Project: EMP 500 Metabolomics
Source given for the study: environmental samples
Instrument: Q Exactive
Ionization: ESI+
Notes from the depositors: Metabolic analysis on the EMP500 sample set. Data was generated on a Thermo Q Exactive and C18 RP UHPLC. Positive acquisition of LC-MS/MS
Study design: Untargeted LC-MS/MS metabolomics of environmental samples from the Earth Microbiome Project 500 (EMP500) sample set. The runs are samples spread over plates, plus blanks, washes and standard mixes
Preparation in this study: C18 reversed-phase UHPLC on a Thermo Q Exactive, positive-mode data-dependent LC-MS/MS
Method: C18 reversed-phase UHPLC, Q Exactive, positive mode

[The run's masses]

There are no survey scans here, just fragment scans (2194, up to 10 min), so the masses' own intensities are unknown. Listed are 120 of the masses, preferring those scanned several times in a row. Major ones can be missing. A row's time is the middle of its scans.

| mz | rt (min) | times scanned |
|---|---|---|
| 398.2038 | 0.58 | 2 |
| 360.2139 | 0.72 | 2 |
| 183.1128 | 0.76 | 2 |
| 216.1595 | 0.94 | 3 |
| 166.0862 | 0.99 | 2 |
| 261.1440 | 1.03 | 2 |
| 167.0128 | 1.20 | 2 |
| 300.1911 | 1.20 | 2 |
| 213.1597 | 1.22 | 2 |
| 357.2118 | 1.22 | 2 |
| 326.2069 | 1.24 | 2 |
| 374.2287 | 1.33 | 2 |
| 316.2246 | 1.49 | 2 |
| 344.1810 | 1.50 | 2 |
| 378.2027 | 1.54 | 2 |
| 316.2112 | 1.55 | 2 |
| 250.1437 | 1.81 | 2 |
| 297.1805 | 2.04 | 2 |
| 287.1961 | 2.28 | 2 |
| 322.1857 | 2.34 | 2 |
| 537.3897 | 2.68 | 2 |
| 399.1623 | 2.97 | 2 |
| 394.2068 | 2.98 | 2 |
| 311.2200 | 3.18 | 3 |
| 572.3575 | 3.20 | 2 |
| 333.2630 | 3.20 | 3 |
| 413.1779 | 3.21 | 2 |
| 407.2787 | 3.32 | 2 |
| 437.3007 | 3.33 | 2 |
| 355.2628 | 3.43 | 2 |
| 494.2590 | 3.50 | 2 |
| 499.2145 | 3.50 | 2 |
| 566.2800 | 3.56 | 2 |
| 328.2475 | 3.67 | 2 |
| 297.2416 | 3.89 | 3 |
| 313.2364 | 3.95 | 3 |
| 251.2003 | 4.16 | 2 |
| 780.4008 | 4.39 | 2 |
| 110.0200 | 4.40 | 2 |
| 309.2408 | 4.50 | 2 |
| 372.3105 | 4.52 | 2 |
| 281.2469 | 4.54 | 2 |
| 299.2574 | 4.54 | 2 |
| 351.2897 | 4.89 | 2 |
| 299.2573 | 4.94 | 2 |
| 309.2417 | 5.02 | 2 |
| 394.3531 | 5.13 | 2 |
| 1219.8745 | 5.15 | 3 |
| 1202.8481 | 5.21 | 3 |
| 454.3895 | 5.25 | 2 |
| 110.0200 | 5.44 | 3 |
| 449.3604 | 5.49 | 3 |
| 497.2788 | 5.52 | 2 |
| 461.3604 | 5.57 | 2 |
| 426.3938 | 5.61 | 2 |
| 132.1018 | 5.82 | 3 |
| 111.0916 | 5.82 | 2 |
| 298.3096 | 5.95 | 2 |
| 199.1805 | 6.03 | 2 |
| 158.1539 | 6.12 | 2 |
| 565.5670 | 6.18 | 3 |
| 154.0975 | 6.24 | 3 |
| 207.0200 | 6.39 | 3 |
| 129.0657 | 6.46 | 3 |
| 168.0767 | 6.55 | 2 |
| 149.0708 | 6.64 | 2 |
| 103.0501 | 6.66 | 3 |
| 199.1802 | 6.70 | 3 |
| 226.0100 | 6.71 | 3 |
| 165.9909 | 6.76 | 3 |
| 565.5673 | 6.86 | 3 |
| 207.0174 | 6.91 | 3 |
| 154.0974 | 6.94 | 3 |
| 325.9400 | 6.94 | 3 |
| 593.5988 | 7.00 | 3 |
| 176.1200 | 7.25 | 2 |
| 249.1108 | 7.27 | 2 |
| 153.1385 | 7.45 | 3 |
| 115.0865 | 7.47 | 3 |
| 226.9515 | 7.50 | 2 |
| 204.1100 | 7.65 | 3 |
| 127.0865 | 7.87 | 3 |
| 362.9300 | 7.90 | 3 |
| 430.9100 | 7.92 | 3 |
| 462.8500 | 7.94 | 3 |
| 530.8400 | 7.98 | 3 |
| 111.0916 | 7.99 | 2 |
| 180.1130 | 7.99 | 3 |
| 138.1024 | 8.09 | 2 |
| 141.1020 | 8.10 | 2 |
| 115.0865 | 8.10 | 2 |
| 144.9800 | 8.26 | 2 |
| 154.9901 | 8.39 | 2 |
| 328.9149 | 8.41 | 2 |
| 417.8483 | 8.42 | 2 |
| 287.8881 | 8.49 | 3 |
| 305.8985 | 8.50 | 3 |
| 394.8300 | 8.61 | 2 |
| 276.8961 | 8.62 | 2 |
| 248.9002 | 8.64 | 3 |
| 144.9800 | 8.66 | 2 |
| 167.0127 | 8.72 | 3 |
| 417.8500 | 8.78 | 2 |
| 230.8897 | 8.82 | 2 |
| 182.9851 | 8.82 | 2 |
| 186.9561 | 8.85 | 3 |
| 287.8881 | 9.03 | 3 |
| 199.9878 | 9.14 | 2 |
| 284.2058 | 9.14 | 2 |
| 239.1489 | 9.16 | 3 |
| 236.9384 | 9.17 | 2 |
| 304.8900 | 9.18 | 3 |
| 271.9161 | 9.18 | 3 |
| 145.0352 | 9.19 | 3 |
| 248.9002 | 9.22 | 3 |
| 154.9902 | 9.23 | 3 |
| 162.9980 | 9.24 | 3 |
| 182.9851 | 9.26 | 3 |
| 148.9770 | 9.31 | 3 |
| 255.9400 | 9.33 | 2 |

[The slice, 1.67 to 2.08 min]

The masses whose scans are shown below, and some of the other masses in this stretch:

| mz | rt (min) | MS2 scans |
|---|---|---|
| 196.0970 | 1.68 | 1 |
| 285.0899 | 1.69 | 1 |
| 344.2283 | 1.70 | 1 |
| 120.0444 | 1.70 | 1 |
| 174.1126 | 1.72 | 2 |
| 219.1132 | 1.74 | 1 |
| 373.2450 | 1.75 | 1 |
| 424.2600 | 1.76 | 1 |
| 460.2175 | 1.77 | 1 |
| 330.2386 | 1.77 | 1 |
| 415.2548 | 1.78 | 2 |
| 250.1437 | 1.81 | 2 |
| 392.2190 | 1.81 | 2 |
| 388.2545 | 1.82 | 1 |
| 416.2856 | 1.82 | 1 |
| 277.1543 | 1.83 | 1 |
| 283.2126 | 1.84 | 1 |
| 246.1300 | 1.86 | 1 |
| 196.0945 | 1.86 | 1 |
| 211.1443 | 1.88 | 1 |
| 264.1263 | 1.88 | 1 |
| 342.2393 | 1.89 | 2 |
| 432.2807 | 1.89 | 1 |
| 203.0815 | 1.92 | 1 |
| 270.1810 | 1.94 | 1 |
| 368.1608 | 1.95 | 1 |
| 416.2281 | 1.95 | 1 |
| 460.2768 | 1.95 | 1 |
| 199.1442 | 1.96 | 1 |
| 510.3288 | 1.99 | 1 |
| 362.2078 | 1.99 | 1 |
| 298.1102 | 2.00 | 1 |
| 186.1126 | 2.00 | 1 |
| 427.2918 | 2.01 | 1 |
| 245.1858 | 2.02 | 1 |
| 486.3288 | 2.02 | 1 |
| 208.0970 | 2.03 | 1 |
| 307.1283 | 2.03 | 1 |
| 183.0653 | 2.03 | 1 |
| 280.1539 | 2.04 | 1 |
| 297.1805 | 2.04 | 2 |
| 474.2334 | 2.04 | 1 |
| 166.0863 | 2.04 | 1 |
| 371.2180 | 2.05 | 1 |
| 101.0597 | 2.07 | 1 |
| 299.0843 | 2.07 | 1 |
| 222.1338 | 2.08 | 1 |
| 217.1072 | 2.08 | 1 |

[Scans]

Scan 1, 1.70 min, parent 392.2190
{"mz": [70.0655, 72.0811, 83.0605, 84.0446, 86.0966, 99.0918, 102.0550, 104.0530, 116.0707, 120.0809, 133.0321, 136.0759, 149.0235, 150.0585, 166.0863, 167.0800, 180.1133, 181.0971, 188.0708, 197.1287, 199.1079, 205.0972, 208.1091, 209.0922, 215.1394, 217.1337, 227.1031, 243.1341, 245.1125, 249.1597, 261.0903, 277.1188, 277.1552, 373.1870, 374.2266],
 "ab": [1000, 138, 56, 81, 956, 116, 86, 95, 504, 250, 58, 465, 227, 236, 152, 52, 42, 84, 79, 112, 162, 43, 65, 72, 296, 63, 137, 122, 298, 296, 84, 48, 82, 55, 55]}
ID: [M+H]+ of C20H29N3O5; a weak lead is Ile-Tyr-Pro, CCC(C)C(N)C(=O)NC(Cc1ccc(O)cc1)C(=O)N1CCCC1C(=O)O or something close to it. Likely class: Carboxylic acids and derivatives.
Candidates for C20H29N3O5 [M+H]+, with the chance of each:
- Ile-Tyr-Pro, CCC(C)C(N)C(=O)NC(Cc1ccc(O)cc1)C(=O)N1CCCC1C(=O)O (11%)
- Leu-Tyr-Pro, CC(C)CC(N)C(=O)NC(Cc1ccc(O)cc1)C(=O)N1CCCC1C(=O)O (9%)
- something else (80%)
Peaks:
- 277.1552: C15H21N2O3+
- 277.1188: C14H17N2O4+
- 249.1597: C14H21N2O2+
- 245.1125: C10H17N2O5+
- 243.1341: C11H19N2O4+
- 227.1031: C10H15N2O4+
- 217.1337: C13H17N2O+
- 215.1394: C10H19N2O3+
- 209.0922: C10H13N2O3+
- 205.0972: C11H13N2O2+
- 199.1079: C9H15N2O3+
- 197.1287: C10H17N2O2+
- 188.0708: C11H10NO2+
- 181.0971: C9H13N2O2+
- 180.1133: C9H14N3O+
- 166.0863: C9H12NO2+
- 149.0235: C8H5O3+
- 136.0759: C8H10NO+
- 120.0809: C8H10N+
- 116.0707: C5H10NO2+
- 102.0550: C4H8NO2+
- 99.0918: C5H11N2+
- 86.0966: C5H12N+
- 84.0446: C4H6NO+
- 83.0605: C4H7N2+
- 72.0811: C4H10N+
- 70.0655: C4H8N+

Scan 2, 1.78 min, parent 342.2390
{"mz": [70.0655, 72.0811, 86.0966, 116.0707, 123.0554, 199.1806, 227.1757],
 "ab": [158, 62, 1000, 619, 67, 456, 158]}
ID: [M+H]+ of C17H31N3O4; a weak lead is Ile-Ile-Pro, CCC(C)C(N)C(=O)NC(C(=O)N1CCCC1C(=O)O)C(C)CC or something close to it.
Candidates for C17H31N3O4 [M+H]+, with the chance of each:
- Ile-Ile-Pro, CCC(C)C(N)C(=O)NC(C(=O)N1CCCC1C(=O)O)C(C)CC (25%)
- Ile-Leu-Pro, CCC(C)C(N)C(=O)NC(CC(C)C)C(=O)N1CCCC1C(=O)O (8%)
- Leu-Ile-Pro, CCC(C)C(NC(=O)C(N)CC(C)C)C(=O)N1CCCC1C(=O)O (5%)
- Leu-Leu-Pro, CC(C)CC(N)C(=O)NC(CC(C)C)C(=O)N1CCCC1C(=O)O (5%)
- something else (57%)
Peaks:
- 227.1757: C12H23N2O2+
- 199.1806: C11H23N2O+
- 123.0554: C6H7N2O+
- 116.0707: C5H10NO2+
- 86.0966: C5H12N+
- 72.0811: C4H10N+
- 70.0655: C4H8N+

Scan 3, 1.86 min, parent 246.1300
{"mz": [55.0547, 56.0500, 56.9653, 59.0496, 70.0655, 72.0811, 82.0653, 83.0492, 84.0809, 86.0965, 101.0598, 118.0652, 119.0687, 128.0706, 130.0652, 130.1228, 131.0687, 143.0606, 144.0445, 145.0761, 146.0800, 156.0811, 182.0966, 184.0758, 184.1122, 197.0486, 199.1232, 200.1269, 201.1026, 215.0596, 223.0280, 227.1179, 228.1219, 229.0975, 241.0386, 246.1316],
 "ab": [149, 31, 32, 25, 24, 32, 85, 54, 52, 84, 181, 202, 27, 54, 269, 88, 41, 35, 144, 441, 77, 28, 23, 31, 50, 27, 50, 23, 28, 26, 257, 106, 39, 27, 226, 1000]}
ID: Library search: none. No confident formula. By mass alone: 156.0811 C11H10N+, 130.0652 C9H8N+, 118.0652 C8H8N+, 86.0965 C5H12N+, 84.0809 C5H10N+, 82.0653 C5H8N+, 72.0811 C4H10N+, 70.0655 C4H8N+, 59.0496 C3H7O+, 56.0500 C3H6N+, 55.0547 C4H7+. Possible markers: 130.0652 (indole methylene).

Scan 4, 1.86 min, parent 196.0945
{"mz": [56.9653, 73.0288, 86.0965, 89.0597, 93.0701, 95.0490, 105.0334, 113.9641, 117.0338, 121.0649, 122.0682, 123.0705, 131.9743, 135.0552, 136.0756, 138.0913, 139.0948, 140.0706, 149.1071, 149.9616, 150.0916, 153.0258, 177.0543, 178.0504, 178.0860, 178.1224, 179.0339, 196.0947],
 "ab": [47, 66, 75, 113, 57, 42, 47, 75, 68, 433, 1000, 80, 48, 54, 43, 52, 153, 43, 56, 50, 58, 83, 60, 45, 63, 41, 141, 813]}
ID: Best ion formula, uncertain: C8H15NNaO3+. This scan alone may not settle the call.

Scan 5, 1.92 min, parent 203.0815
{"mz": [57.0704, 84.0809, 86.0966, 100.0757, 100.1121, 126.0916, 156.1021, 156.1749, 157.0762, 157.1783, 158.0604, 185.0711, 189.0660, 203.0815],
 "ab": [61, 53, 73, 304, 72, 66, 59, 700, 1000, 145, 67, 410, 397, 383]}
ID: Ion C11H11N2O2+, likely [M+H]+ of C11H10N2O2; structure open.
Peaks:
- 203.0815: precursor
- 189.0660: C10H9N2O2+ loss of CH2
- 185.0711: C11H9N2O+ loss of H2O
- 158.0604: C10H8NO+ loss of CH3NO
- 157.0762: C10H9N2+ loss of CH2O2

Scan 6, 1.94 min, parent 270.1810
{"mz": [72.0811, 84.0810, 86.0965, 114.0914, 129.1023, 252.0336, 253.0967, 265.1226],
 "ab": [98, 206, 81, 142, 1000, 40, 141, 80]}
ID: Ion C13H24N3O3+, likely [M+H]+ of C13H23N3O3; structure open.
Peaks:
- 129.1023: C6H13N2O+
- 114.0914: C6H12NO+
- 86.0965: C5H12N+
- 84.0810: C5H10N+
- 72.0811: C4H10N+

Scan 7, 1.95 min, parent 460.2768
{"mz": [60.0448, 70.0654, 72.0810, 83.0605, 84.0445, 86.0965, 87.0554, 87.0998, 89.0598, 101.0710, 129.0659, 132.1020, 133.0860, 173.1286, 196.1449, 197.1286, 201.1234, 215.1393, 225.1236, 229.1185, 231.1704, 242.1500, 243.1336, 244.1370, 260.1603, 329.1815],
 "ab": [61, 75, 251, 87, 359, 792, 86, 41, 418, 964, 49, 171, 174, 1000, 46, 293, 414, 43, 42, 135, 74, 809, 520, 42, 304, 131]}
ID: Ion C20H38N5O7+, likely [M+H]+ of C20H37N5O7; structure open.
Peaks:
- 329.1815: C14H25N4O5+
- 260.1603: C11H22N3O4+
- 243.1336: C11H19N2O4+
- 242.1500: C11H20N3O3+
- 231.1704: C11H23N2O3+
- 229.1185: C10H17N2O4+
- 225.1236: C11H17N2O3+
- 215.1393: C10H19N2O3+
- 201.1234: C9H17N2O3+
- 197.1286: C10H17N2O2+
- 196.1449: C10H18N3O+
- 173.1286: C8H17N2O2+
- 133.0860: C6H13O3+
- 132.1020: C6H14NO2+
- 129.0659: C5H9N2O2+
- 101.0710: C4H9N2O+
- 89.0598: C4H9O2+
- 87.0554: C3H7N2O+
- 86.0965: C5H12N+
- 84.0445: C4H6NO+
- 83.0605: C4H7N2+
- 72.0810: C4H10N+
- 70.0654: C4H8N+
- 60.0448: C2H6NO+

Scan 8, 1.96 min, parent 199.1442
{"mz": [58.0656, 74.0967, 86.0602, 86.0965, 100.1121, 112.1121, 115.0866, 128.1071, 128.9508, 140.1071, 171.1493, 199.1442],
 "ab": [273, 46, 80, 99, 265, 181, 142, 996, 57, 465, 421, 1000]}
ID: Ion C10H19N2O2+, likely [M+H]+ of C10H18N2O2; structure open.
Candidates for C10H18N2O2 [M+H]+, with the chance of each:
- 3-butan-2-yl-1,6-dimethylpiperazine-2,5-dione, CCC(C)C1NC(=O)C(C)N(C)C1=O (18%)
- 6-butan-2-yl-1,3-dimethylpiperazine-2,5-dione, CCC(C)C1C(=O)NC(C)C(=O)N1C (15%)
- 1,3-dimethyl-6-(2-methylpropyl)piperazine-2,5-dione, CC(C)CC1C(=O)NC(C)C(=O)N1C (12%)
- 6-tert-butyl-1,3-dimethylpiperazine-2,5-dione, CC1NC(=O)C(C(C)(C)C)N(C)C1=O (4%)
- something else (51%)
Peaks:
- 199.1442: precursor
- 171.1493: C9H19N2O+ loss of CO
- 140.1071: C8H14NO+ loss of C2H5NO
- 128.1071: C7H14NO+ loss of C3H5NO
- 115.0866: C5H11N2O+ loss of C5H8O
- 112.1121: C7H14N+ loss of C3H5NO2
- 100.1121: C6H14N+ loss of C4H5NO2
- 86.0965: C5H12N+
- 86.0602: C4H8NO+
- 74.0967: C4H12N+
- 58.0656: C3H8N+

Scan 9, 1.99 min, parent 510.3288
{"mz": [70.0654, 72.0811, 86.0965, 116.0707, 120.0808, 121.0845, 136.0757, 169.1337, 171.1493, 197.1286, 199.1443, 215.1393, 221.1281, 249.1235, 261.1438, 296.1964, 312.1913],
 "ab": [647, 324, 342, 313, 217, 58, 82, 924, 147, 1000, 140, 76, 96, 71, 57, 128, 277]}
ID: [M+H]+ of C25H43N5O6; probably CC(C)C(N)C(=O)NC(C(=O)N1CCCC1C(=O)NC(C(=O)N1CCCC1C(=O)O)C(C)C)C(C)C or a near isomer.
Peaks:
- 312.1913: C15H26N3O4+
- 296.1964: C15H26N3O3+
- 261.1438: C11H21N2O5+
- 249.1235: C13H17N2O3+
- 221.1281: C12H17N2O2+
- 215.1393: C10H19N2O3+
- 199.1443: C10H19N2O2+
- 197.1286: C10H17N2O2+
- 171.1493: C9H19N2O+
- 169.1337: C9H17N2O+
- 136.0757: C8H10NO+
- 120.0808: C8H10N+
- 116.0707: C5H10NO2+
- 86.0965: C5H12N+
- 72.0811: C4H10N+
- 70.0654: C4H8N+

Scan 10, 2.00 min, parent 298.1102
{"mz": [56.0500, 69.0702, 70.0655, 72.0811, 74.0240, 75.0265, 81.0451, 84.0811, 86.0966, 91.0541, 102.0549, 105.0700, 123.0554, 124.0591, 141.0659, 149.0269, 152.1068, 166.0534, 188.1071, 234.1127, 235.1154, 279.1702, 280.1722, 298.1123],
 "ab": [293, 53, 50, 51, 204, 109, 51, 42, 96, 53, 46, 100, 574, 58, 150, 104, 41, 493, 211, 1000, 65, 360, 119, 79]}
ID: Best ion formula, uncertain: C14H20NO4S+.
Candidates for C14H19NO4S [M+H]+, with the chance of each:
- CS(=O)CCC(NC(=O)CCc1ccccc1)C(=O)O (in silico) (11%)
- something else (89%)
Peaks:
- 298.1123: precursor
- 234.1127: C13H16NO3+ loss of CH4OS
- 188.1071: C12H14NO+
- 166.0534: C5H12NO3S+
- 152.1068: C9H14NO+
- 149.0269: C5H9O3S+
- 105.0700: C8H9+
- 102.0549: C4H8NO2+
- 91.0541: C7H7+
- 86.0966: C5H12N+
- 84.0811: C5H10N+
- 75.0265: C3H7S+
- 74.0240: C2H4NO2+
- 72.0811: C4H10N+
- 70.0655: C4H8N+
- 69.0702: C5H9+
- 56.0500: C3H6N+

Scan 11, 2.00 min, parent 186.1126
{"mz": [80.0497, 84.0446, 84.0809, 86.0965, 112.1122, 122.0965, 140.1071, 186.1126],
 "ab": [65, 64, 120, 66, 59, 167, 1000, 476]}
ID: Ion formula C9H16NO3+; adduct and structure open.
Peaks:
- 186.1126: precursor
- 140.1071: C8H14NO+ loss of CH2O2
- 122.0965: C8H12N+ loss of CH2O2 + H2O
- 112.1122: C7H14N+ loss of C2H2O3
- 86.0965: C5H12N+
- 84.0809: C5H10N+
- 84.0446: C4H6NO+
- 80.0497: C5H6N+

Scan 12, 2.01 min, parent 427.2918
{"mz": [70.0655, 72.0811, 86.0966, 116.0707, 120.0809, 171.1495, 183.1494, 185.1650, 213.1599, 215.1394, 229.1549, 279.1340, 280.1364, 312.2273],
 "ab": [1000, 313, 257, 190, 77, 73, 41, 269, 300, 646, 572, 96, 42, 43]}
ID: Ion C21H39N4O5+, likely [M+H]+ of C21H38N4O5; structure open.
Candidates for C21H38N4O5 [M+H]+, with the chance of each:
- CC(C)CC(NC(=O)C(N)C(C)C)C(=O)N1CCCC1C(=O)NC(C(=O)O)C(C)C (15%)
- CCC(C)C(NC(=O)C(N)C(C)C)C(=O)N1CCCC1C(=O)NC(C(=O)O)C(C)C (in silico) (7%)
- something else (78%)
Peaks:
- 312.2273: C16H30N3O3+
- 229.1549: C11H21N2O3+
- 215.1394: C10H19N2O3+
- 213.1599: C11H21N2O2+
- 185.1650: C10H21N2O+
- 183.1494: C10H19N2O+
- 171.1495: C9H19N2O+
- 120.0809: C8H10N+
- 116.0707: C5H10NO2+
- 86.0966: C5H12N+
- 72.0811: C4H10N+
- 70.0655: C4H8N+

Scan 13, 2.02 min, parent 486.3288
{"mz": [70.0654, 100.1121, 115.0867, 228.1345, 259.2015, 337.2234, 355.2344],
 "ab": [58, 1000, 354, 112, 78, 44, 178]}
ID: Ion C23H44N5O6+, likely [M+H]+ of C23H43N5O6; structure open. Likely class: Carboxylic acids and derivatives.
Peaks:
- 355.2344: C17H31N4O4+
- 337.2234: C17H29N4O3+
- 259.2015: C13H27N2O3+
- 228.1345: C10H18N3O3+
- 115.0867: C5H11N2O+
- 100.1121: C6H14N+
- 70.0654: C4H8N+

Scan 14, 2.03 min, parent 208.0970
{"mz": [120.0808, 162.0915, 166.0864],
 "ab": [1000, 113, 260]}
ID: Level 2: N-acetylphenylalanine | C11H13NO3 | [M+H]+ | O=C(O)C(Cc1ccccc1)NC(C)=O.
Peaks:
- 166.0864: C9H12NO2+ loss of C2H2O
- 162.0915: C10H12NO+ loss of CH2O2
- 120.0808: C8H10N+ phenylalanine immonium

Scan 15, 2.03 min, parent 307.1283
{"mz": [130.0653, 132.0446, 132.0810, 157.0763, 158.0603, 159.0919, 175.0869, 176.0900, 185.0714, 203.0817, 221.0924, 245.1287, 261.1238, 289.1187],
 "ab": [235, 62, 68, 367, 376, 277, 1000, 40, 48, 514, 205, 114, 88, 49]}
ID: Ion C15H19N2O5+, likely [M+H]+ of C15H18N2O5; structure open.
Peaks:
- 289.1187: C15H17N2O4+ loss of H2O
- 261.1238: C14H17N2O3+ loss of CH2O2
- 245.1287: C14H17N2O2+ loss of CH2O3
- 221.0924: C11H13N2O3+ loss of C4H6O2
- 203.0817: C11H11N2O2+
- 185.0714: C11H9N2O+
- 175.0869: C10H11N2O+
- 159.0919: C10H11N2+
- 158.0603: C10H8NO+
- 157.0763: C10H9N2+
- 132.0810: C9H10N+
- 132.0446: C8H6NO+
- 130.0653: C9H8N+

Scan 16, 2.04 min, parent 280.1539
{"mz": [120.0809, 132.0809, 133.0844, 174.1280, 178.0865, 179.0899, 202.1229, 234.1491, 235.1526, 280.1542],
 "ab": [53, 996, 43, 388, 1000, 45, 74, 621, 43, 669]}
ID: Ion formula C15H22NO4+; adduct and structure open. Likely class: Carboxylic acids and derivatives.
Peaks:
- 280.1542: precursor
- 234.1491: C14H20NO2+ loss of CH2O2
- 202.1229: C13H16NO+ loss of C2H6O3
- 178.0865: C10H12NO2+
- 174.1280: C12H16N+
- 132.0809: C9H10N+
- 120.0809: C8H10N+

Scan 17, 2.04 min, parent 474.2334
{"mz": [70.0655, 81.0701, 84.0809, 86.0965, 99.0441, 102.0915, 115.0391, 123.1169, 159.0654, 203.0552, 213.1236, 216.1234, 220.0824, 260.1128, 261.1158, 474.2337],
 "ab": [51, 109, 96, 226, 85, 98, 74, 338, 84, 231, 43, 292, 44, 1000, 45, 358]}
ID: Best ion formula, uncertain: C22H36NO10+.
Peaks:
- 474.2337: precursor
- 260.1128: C11H18NO6+
- 220.0824: C8H14NO6+
- 216.1234: C10H18NO4+
- 203.0552: C8H11O6+
- 159.0654: C7H11O4+
- 123.1169: C9H15+
- 115.0391: C5H7O3+
- 102.0915: C5H12NO+
- 99.0441: C5H7O2+
- 86.0965: C5H12N+
- 84.0809: C5H10N+
- 81.0701: C6H9+
- 70.0655: C4H8N+

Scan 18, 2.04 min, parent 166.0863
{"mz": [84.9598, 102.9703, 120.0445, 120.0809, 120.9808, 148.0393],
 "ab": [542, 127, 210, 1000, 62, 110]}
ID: Ion formula C9H12NO2+; adduct and structure open. May be an in-source fragment.
Peaks:
- 120.0809: C8H10N+ loss of CH2O2
- 120.0445: C7H6NO+ loss of C2H6O

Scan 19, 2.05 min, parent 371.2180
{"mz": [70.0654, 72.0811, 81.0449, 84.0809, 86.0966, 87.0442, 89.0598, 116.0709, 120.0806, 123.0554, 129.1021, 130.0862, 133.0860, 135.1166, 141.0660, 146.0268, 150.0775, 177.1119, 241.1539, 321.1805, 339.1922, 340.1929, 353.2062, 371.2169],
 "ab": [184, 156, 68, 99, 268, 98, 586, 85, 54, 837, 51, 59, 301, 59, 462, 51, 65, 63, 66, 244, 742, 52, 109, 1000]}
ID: Formula C18H30N2O6 ([M+H]+), rings plus double bonds: 5. No structure assigned.
Peaks:
- 371.2169: precursor
- 353.2062: C18H29N2O5+ loss of H2O
- 339.1922: C17H27N2O5+ loss of CH4O
- 321.1805: C17H25N2O4+
- 241.1539: C12H21N2O3+
- 177.1119: C8H17O4+
- 141.0660: C6H9N2O2+
- 135.1166: C10H15+
- 133.0860: C6H13O3+
- 130.0862: C6H12NO2+
- 129.1021: C6H13N2O+
- 123.0554: C6H7N2O+
- 120.0806: C8H10N+
- 116.0709: C5H10NO2+
- 89.0598: C4H9O2+
- 87.0442: C4H7O2+
- 86.0966: C5H12N+
- 84.0809: C5H10N+
- 81.0449: C4H5N2+
- 72.0811: C4H10N+
- 70.0654: C4H8N+

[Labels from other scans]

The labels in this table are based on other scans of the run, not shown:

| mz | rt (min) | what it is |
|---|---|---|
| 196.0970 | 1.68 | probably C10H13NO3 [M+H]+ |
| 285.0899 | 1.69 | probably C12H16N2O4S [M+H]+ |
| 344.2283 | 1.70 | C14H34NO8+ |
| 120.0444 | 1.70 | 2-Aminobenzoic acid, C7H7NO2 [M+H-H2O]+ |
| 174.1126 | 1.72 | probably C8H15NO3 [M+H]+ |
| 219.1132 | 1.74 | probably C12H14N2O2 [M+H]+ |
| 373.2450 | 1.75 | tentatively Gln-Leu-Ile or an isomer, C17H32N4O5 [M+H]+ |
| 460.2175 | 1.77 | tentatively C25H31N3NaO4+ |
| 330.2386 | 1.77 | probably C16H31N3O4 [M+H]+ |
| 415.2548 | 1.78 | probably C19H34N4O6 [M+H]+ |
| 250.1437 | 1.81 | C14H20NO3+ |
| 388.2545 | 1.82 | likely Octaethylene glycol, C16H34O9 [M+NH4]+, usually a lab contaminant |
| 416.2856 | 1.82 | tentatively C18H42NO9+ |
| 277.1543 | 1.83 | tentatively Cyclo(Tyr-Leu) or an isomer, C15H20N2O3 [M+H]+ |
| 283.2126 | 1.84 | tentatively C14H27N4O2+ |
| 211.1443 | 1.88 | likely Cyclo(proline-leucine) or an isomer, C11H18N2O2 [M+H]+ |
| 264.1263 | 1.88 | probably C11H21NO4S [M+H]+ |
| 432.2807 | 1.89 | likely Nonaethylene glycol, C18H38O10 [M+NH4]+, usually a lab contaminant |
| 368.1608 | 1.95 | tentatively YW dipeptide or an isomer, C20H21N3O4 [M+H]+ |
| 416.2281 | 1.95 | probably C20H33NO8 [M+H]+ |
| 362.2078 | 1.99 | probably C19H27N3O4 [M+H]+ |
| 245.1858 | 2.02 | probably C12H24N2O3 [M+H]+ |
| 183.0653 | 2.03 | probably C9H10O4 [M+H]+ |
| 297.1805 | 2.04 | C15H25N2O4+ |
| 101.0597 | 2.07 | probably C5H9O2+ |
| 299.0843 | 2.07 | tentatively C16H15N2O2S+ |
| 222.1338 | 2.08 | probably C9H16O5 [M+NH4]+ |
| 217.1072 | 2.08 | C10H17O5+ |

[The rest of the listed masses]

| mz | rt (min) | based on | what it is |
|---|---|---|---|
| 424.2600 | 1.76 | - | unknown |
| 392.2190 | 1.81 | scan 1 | tentatively Ile-Tyr-Pro or an isomer, C20H29N3O5 [M+H]+ |
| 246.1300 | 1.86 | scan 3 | unknown |
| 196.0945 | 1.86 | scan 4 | tentatively C8H15NNaO3+ |
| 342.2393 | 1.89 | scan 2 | tentatively Ile-Ile-Pro or an isomer, C17H31N3O4 [M+H]+ |
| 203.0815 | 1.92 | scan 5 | probably C11H10N2O2 [M+H]+ |
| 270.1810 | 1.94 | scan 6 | probably C13H23N3O3 [M+H]+ |
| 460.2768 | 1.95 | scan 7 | probably C20H37N5O7 [M+H]+ |
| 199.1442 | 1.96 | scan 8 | probably C10H18N2O2 [M+H]+ |
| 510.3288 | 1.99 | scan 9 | likely CC(C)C(N)C(=O)NC(C(=O)N1CCCC1C(=O)NC(C(=O)N1CCCC1C(=O)O)C(C)C)C(C)C or an isomer, C25H43N5O6 [M+H]+ |
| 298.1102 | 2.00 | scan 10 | tentatively C14H20NO4S+ |
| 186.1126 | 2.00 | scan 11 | C9H16NO3+ |
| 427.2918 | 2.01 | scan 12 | probably C21H38N4O5 [M+H]+ |
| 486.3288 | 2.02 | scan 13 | probably C23H43N5O6 [M+H]+ |
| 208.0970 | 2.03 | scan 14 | putatively N-acetylphenylalanine, C11H13NO3 [M+H]+ |
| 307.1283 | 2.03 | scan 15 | probably C15H18N2O5 [M+H]+ |
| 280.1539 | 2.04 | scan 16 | C15H22NO4+ |
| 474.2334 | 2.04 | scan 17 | tentatively C22H36NO10+ |
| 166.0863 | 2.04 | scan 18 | C9H12NO2+ |
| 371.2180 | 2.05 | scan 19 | probably C18H30N2O6 [M+H]+ |